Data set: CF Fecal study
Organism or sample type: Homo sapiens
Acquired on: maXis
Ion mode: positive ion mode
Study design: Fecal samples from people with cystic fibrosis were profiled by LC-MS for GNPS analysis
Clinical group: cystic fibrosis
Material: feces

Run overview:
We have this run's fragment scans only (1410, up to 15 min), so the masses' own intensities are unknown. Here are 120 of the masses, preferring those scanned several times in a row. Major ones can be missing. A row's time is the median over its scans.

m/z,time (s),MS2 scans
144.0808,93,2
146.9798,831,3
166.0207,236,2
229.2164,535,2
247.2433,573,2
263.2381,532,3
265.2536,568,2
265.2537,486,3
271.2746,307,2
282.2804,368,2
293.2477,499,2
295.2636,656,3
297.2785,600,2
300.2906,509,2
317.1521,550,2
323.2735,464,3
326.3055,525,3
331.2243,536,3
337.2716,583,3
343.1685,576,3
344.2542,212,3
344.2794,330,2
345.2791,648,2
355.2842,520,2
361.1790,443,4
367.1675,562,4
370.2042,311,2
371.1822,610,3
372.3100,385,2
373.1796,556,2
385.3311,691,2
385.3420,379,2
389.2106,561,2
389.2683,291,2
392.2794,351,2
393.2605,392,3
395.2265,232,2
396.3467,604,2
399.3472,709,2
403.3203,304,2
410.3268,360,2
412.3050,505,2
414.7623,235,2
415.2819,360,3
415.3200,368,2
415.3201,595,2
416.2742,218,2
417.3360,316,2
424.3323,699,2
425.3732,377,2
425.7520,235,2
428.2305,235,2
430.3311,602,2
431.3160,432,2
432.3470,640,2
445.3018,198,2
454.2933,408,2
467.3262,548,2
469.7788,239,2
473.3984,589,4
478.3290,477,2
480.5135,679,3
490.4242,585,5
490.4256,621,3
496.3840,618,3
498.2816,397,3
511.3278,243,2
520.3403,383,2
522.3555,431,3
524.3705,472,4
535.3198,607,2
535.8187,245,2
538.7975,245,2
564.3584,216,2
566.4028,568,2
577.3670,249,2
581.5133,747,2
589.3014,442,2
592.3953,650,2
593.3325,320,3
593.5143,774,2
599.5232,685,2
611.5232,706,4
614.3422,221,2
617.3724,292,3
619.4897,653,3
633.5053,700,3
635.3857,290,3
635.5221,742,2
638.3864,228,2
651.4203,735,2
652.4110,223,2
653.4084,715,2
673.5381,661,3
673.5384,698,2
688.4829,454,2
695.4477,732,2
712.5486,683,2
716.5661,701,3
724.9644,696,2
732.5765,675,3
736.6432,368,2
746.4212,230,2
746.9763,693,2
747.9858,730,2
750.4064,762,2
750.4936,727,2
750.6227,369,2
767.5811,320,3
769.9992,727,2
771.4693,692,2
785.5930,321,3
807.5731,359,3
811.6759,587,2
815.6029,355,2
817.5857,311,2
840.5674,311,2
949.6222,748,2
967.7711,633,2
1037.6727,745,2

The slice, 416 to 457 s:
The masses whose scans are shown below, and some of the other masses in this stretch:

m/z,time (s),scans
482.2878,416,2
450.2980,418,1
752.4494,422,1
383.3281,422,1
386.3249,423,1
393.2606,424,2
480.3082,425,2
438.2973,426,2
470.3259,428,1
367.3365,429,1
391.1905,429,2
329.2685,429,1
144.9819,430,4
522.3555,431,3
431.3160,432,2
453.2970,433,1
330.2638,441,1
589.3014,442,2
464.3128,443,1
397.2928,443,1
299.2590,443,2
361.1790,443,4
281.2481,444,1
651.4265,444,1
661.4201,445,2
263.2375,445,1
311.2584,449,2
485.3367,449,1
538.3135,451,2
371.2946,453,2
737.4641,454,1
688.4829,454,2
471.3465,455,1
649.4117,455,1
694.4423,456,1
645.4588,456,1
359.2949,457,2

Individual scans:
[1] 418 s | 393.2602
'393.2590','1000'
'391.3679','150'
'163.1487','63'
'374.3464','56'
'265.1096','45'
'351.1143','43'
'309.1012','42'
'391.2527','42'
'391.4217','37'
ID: Best ion formula, uncertain: C21H38NaO5+. A better scan would help confirm this.

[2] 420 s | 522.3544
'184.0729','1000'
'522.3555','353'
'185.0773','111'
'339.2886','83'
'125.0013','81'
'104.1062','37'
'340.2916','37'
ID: LPC 18:1, C26H52NO7P, [M+H]+; lysophosphatidylcholine by its class-specific fragments. Double-bond position and branching are not determined.
Peaks:
  522.3555 = C26H53NO7P+ precursor
  339.2886 = C21H39O3+ loss of C5H14NO4P
  184.0729 = C5H15NO4P+

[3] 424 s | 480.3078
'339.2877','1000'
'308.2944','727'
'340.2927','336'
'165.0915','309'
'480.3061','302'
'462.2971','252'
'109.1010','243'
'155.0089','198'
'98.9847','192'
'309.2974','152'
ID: Composition C23H47NO7P+; not identified further. Class: Glycerophospholipids.
Peaks:
  480.3061 = C23H47NO7P+ precursor
  462.2971 = C23H45NO6P+ loss of H2O
  339.2877 = C21H39O3+ loss of C2H8NO4P
  308.2944 = C20H38NO+ loss of C3H9O6P
  165.0915 = C10H13O2+
  109.1010 = C8H13+
  98.9847 = H4O4P+

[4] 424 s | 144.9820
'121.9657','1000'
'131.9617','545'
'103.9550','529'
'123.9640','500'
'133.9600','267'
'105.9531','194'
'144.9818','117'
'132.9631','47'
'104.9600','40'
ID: Likely inorganic or metal-containing ion.

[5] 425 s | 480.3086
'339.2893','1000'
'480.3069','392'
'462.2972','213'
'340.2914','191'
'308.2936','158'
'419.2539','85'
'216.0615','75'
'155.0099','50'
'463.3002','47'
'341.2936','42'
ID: Level 3: LPE 18:1 | C23H46NO7P | [M+H]+. Double-bond position and branching are not determined.
Peaks:
  480.3069 = C23H47NO7P+ precursor
  462.2972 = C23H45NO6P+ loss of H2O
  419.2539 = C21H40O6P+ loss of C2H7NO
  339.2893 = C21H39O3+ loss of C2H8NO4P
  308.2936 = C20H38NO+ loss of C3H9O6P
  155.0099 = C3H8O5P+

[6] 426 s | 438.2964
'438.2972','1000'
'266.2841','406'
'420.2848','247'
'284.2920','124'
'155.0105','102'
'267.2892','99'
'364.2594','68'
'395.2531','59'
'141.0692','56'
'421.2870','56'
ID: Likely formula C21H44NO6P ([M+H]+, ion C21H45NO6P+). Class: Glycerophospholipids.
Peaks:
  438.2972 = C21H45NO6P+ precursor
  420.2848 = C21H43NO5P+ loss of H2O
  395.2531 = C19H40O6P+ loss of C2H5N
  364.2594 = C18H39NO4P+ loss of C3H6O2
  266.2841 = C18H36N+ loss of C3H9O6P
  155.0105 = C3H8O5P+
  141.0692 = C11H9+

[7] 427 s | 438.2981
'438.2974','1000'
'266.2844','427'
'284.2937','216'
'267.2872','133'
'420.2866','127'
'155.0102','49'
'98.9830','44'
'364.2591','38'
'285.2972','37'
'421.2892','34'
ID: Likely formula C21H44NO6P ([M+H]+, ion C21H45NO6P+). Class: Glycerophospholipids.
Peaks:
  438.2974 = C21H45NO6P+ precursor
  420.2866 = C21H43NO5P+ loss of H2O
  364.2591 = C18H39NO4P+ loss of C3H6O2
  284.2937 = C18H38NO+ loss of C3H7O5P
  266.2844 = C18H36N+ loss of C3H9O6P
  155.0102 = C3H8O5P+

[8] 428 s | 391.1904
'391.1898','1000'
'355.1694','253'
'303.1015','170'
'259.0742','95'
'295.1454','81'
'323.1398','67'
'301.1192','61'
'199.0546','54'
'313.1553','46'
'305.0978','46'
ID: Best ion formula, uncertain: C25H27O4+.
Peaks:
  391.1898 = C25H27O4+ precursor
  355.1694 = C25H23O2+ loss of 2 H2O
  303.1015 = C20H15O3+ loss of C5H12O
  259.0742 = C18H11O2+ loss of C7H16O2

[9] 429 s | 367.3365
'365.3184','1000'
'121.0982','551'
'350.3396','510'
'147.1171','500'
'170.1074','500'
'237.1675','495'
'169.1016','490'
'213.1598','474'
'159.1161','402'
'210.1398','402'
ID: Best ion formula, uncertain: C27H43+.

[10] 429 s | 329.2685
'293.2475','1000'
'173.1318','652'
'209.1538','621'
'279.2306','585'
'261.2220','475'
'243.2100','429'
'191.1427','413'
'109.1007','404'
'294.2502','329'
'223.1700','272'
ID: Composition C19H37O4+; not identified further.
Peaks:
  293.2475 = C19H33O2+ loss of 2 H2O
  279.2306 = C18H31O2+
  261.2220 = C18H29O+
  243.2100 = C18H27+
  173.1318 = C13H17+
  109.1007 = C8H13+
Candidates for C19H36O4 [M+H]+, with the chance of each:
  methyl 8-[3-(2-hydroxyoctyl)oxiran-2-yl]octanoate, CCCCCCC(O)CC1OC1CCCCCCCC(=O)OC: 7%
  methyl 8-[5-(1-hydroxyhexyl)oxolan-2-yl]octanoate, CCCCCC(O)C1CCC(CCCCCCCC(=O)OC)O1: 6%
  CCCCCC1OC1CCC(O)CCCCCCCC(=O)OC: 5%
  other: 82%

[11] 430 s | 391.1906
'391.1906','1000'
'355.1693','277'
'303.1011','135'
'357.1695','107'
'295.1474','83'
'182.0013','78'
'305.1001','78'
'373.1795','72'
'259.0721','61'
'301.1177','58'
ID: Best ion formula, uncertain: C25H27O4+.

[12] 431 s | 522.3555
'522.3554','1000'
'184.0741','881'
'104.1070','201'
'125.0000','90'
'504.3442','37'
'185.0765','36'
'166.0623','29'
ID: lysophosphatidylcholine; LPC 18:1; C26H52NO7P; [M+H]+.
Peaks:
  522.3554 = C26H53NO7P+ precursor
  504.3442 = C26H51NO6P+ loss of H2O
  184.0741 = C5H15NO4P+
  125.0000 = C2H6O4P+
  104.1070 = C5H14NO+

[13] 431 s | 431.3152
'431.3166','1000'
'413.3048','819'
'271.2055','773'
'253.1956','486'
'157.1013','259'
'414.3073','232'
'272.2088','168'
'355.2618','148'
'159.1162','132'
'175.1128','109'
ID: Composition C27H43O4+; not identified further. Class: Steroids and steroid derivatives.
Peaks:
  431.3166 = C27H43O4+ precursor
  413.3048 = C27H41O3+ loss of H2O
  355.2618 = C24H35O2+ loss of C3H8O2
  271.2055 = C19H27O+ loss of C8H16O3
  253.1956 = C19H25+ loss of C8H18O4
  159.1162 = C12H15+
  157.1013 = C12H13+

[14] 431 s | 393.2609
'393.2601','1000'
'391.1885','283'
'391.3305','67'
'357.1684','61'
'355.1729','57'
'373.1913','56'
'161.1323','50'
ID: Best ion formula, uncertain: C21H38NaO5+. A better scan would help confirm this.

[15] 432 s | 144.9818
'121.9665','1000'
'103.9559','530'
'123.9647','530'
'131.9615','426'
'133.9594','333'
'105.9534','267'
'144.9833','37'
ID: Likely inorganic or metal-containing ion.

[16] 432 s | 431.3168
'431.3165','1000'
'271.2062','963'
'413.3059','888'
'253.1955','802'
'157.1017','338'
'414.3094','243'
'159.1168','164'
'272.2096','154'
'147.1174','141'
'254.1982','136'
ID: Composition C27H43O4+; not identified further. Class: Steroids and steroid derivatives.
Peaks:
  431.3165 = C27H43O4+ precursor
  413.3059 = C27H41O3+ loss of H2O
  271.2062 = C19H27O+ loss of C8H16O3
  253.1955 = C19H25+ loss of C8H18O4
  159.1168 = C12H15+
  157.1017 = C12H13+
  147.1174 = C11H15+

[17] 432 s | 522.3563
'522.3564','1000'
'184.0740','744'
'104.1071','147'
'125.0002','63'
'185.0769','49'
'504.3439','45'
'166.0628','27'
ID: lysophosphatidylcholine; LPC 18:1; C26H52NO7P; [M+H]+.
Peaks:
  522.3564 = C26H53NO7P+ precursor
  504.3439 = C26H51NO6P+ loss of H2O
  184.0740 = C5H15NO4P+
  125.0002 = C2H6O4P+
  104.1071 = C5H14NO+

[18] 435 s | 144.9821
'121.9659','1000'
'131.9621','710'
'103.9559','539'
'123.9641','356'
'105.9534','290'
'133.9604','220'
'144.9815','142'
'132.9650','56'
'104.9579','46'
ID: Likely inorganic or metal-containing ion.

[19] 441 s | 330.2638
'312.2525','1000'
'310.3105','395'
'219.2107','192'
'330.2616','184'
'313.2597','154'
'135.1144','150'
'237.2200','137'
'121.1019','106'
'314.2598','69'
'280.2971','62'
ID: Likely formula C18H35NO4 ([M+H]+, ion C18H36NO4+). Class: Carboxylic acids and derivatives.
Peaks:
  330.2616 = C18H36NO4+ precursor
  312.2525 = C18H34NO3+ loss of H2O
  237.2200 = C16H29O+ loss of C2H7NO3
  219.2107 = C16H27+
  121.1019 = C9H13+

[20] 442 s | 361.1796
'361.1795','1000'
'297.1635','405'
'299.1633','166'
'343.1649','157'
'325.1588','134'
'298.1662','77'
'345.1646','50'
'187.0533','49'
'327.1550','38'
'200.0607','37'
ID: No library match. No confident formula. Precursor loses 2 H2O to 325.1588, CH2O2 + H2O to 297.1635.

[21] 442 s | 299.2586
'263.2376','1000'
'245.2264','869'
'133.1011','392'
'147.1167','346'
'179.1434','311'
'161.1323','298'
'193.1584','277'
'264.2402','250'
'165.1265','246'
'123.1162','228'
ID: Composition C18H35O3+; not identified further.
Peaks:
  263.2376 = C18H31O+ loss of 2 H2O
  245.2264 = C18H29+ loss of 3 H2O
  161.1323 = C12H17+
  147.1167 = C11H15+
  133.1011 = C10H13+
  123.1162 = C9H15+ loss of C9H20O3

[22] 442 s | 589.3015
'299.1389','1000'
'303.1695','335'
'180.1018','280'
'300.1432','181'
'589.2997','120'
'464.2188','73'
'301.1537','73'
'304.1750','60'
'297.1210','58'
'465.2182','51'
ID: Tentatively C=CC1=C(C)C(Cc2[nH]c(Cc3[nH]c(C=C4NC(=O)C(C)=C4CC)c(C)c3CCC(=O)O)c(CCC(=O)O)c2C)NC1=O or a related isomer (C33H40N4O6, [M+H]+). Class: Tetrapyrroles and derivatives.
Peaks:
  589.2997 = C33H41N4O6+ precursor
  465.2182 = C30H29N2O3+
  464.2188 = C26H30N3O5+ loss of C7H11NO
  303.1695 = C17H23N2O3+
  301.1537 = C17H21N2O3+
  299.1389 = C17H19N2O3+
  180.1018 = C10H14NO2+

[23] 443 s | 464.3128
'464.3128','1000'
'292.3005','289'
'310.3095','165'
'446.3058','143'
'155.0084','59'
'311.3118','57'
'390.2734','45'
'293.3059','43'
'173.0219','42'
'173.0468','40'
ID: Composition C23H47NO6P+; not identified further. A better scan would help confirm this.

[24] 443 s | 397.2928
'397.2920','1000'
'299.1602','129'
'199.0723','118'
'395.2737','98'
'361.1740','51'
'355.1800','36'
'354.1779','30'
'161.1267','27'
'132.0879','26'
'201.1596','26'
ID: Composition C21H42NaO5+; not identified further. This ion alone may not settle the call.

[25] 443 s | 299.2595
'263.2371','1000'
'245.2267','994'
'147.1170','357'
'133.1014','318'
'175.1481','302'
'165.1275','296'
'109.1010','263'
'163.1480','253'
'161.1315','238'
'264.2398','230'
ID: Best ion formula, uncertain: C18H35O3+.
Peaks:
  263.2371 = C18H31O+ loss of 2 H2O
  245.2267 = C18H29+ loss of 3 H2O
  163.1480 = C12H19+
  161.1315 = C12H17+
  147.1170 = C11H15+
  133.1014 = C10H13+
  109.1010 = C8H13+ loss of C10H22O3

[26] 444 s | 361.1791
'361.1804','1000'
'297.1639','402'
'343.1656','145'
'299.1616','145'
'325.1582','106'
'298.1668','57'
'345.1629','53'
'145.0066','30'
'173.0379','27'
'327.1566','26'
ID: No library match. No confident formula. Precursor loses 2 H2O to 325.1582, CH2O2 + H2O to 297.1639.

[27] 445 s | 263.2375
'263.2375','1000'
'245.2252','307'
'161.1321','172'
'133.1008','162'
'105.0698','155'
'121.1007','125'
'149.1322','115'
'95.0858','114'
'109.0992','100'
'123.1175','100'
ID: Composition C18H31O+; not identified further. Class: Fatty Acyls.
Peaks:
  263.2375 = C18H31O+ precursor
  245.2252 = C18H29+ loss of H2O
  161.1321 = C12H17+ loss of C6H14O
  149.1322 = C11H17+ loss of C7H14O
  133.1008 = C10H13+ loss of C8H18O
  123.1175 = C9H15+ loss of C9H16O
  121.1007 = C9H13+ loss of C9H18O
  105.0698 = C8H9+ loss of C10H22O
  95.0858 = C7H11+ loss of C11H20O

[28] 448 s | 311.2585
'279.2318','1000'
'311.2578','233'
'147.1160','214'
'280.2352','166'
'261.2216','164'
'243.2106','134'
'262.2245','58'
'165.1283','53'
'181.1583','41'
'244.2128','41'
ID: Tentatively the lipid FA 18:2;O methyl ester (C19H34O3, [M+H]+).
Peaks:
  311.2578 = C19H35O3+ precursor
  279.2318 = C18H31O2+ loss of CH4O
  261.2216 = C18H29O+
  243.2106 = C18H27+
  181.1583 = C12H21O+ loss of C7H14O2
  147.1160 = C11H15+

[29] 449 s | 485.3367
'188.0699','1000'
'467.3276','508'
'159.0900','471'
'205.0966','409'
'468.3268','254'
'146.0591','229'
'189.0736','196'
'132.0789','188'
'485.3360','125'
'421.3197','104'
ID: Likely formula C29H44N2O4 ([M+H]+, ion C29H45N2O4+). Class: Carboxylic acids and derivatives.
Peaks:
  485.3360 = C29H45N2O4+ precursor
  467.3276 = C29H43N2O3+ loss of H2O
  421.3197 = C28H41N2O+ loss of CH2O2 + H2O
  205.0966 = C11H13N2O2+
  188.0699 = C11H10NO2+
  146.0591 = C9H8NO+

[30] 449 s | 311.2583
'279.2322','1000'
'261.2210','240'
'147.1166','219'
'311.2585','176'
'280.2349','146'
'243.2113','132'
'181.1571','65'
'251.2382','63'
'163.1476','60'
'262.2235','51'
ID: Likely formula C19H34O3 ([M+H]+, ion C19H35O3+). Class: Fatty Acyls.
Peaks:
  311.2585 = C19H35O3+ precursor
  279.2322 = C18H31O2+ loss of CH4O
  261.2210 = C18H29O+
  251.2382 = C17H31O+ loss of C2H4O2
  243.2113 = C18H27+
  163.1476 = C12H19+ loss of C7H16O3
  147.1166 = C11H15+

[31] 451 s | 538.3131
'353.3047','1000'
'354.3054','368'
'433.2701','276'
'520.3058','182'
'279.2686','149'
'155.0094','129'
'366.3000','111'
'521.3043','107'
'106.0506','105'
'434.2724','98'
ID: Tentatively the lipid LPS 19:1 (C25H48NO9P, [M+H]+).
Peaks:
  520.3058 = C25H47NO8P+ loss of H2O
  433.2701 = C22H42O6P+ loss of C3H7NO3
  366.3000 = C22H40NO3+ loss of C3H9O6P
  353.3047 = C22H41O3+ loss of C3H8NO6P
  279.2686 = C19H35O+
  155.0094 = C3H8O5P+
  106.0506 = C3H8NO3+

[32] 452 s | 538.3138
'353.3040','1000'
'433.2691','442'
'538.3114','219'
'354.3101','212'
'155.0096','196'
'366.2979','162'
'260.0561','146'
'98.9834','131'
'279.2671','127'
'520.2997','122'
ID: Tentatively the lipid LPS 19:1 (C25H48NO9P, [M+H]+).
Peaks:
  538.3114 = C25H49NO9P+ precursor
  433.2691 = C22H42O6P+ loss of C3H7NO3
  366.2979 = C22H40NO3+ loss of C3H9O6P
  353.3040 = C22H41O3+ loss of C3H8NO6P
  279.2671 = C19H35O+
  155.0096 = C3H8O5P+
  98.9834 = H4O4P+

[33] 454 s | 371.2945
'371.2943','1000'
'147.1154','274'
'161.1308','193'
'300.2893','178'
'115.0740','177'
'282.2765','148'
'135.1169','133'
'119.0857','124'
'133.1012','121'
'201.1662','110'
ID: Composition C25H39O2+; not identified further.

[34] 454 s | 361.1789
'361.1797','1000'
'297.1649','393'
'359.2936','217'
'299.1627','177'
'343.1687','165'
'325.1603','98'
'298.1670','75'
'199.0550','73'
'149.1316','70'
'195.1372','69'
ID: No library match. No confident formula. Precursor loses H2O to 343.1687. Fragments with one fitting formula: 149.1316 C11H17+.

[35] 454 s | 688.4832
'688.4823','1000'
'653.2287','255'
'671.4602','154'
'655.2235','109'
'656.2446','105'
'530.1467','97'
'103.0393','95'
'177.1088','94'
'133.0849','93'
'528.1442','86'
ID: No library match. No confident formula. Fragments with one fitting formula: 103.0393 C4H7O3+.

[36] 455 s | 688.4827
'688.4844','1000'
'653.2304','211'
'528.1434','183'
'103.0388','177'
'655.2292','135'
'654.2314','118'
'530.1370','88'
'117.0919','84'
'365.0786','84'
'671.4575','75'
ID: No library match. No confident formula. Precursor loses NH3 to 671.4575. Fragments with one fitting formula: 103.0388 C4H7O3+.

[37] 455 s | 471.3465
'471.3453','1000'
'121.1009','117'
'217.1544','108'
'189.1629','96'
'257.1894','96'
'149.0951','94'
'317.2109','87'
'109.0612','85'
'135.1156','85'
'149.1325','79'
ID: Composition C30H47O4+; not identified further.

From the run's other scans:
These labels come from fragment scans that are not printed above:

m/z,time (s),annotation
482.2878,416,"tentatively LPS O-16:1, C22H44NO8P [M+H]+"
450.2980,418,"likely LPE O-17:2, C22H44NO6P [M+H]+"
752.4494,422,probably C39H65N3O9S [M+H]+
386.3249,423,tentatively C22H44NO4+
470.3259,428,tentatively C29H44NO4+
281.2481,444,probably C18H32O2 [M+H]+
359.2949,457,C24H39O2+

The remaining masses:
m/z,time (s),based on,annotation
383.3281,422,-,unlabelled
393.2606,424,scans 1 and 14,tentatively C21H38NaO5+
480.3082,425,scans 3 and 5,"LPE 18:1, C23H46NO7P [M+H]+"
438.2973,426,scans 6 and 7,probably C21H44NO6P [M+H]+
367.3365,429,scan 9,tentatively C27H43+
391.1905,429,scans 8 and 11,tentatively C25H27O4+
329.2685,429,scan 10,C19H37O4+
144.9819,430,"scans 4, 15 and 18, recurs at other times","probably an inorganic or metal-containing ion (perhaps background, or a peak's tail)"
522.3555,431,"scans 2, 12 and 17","LPC 18:1, C26H52NO7P [M+H]+"
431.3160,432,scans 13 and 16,C27H43O4+
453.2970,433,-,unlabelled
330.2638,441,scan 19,probably C18H35NO4 [M+H]+
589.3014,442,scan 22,"tentatively C=CC1=C(C)C(Cc2[nH]c(Cc3[nH]c(C=C4NC(=O)C(C)=C4CC)c(C)c3CCC(=O)O)c(CCC(=O)O)c2C)NC1=O or an isomer, C33H40N4O6 [M+H]+"
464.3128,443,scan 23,probably C23H47NO6P+
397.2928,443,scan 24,probably C21H42NaO5+
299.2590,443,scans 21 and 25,C18H35O3+
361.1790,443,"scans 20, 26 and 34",unlabelled
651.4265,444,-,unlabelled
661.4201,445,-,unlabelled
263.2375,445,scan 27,C18H31O+
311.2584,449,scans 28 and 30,"tentatively FA 18:2;O methyl ester, C19H34O3 [M+H]+"
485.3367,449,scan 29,probably C29H44N2O4 [M+H]+
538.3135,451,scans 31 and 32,"tentatively LPS 19:1, C25H48NO9P [M+H]+"
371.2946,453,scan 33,probably C25H39O2+
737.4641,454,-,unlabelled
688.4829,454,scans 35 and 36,unlabelled
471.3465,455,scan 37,probably C30H47O4+
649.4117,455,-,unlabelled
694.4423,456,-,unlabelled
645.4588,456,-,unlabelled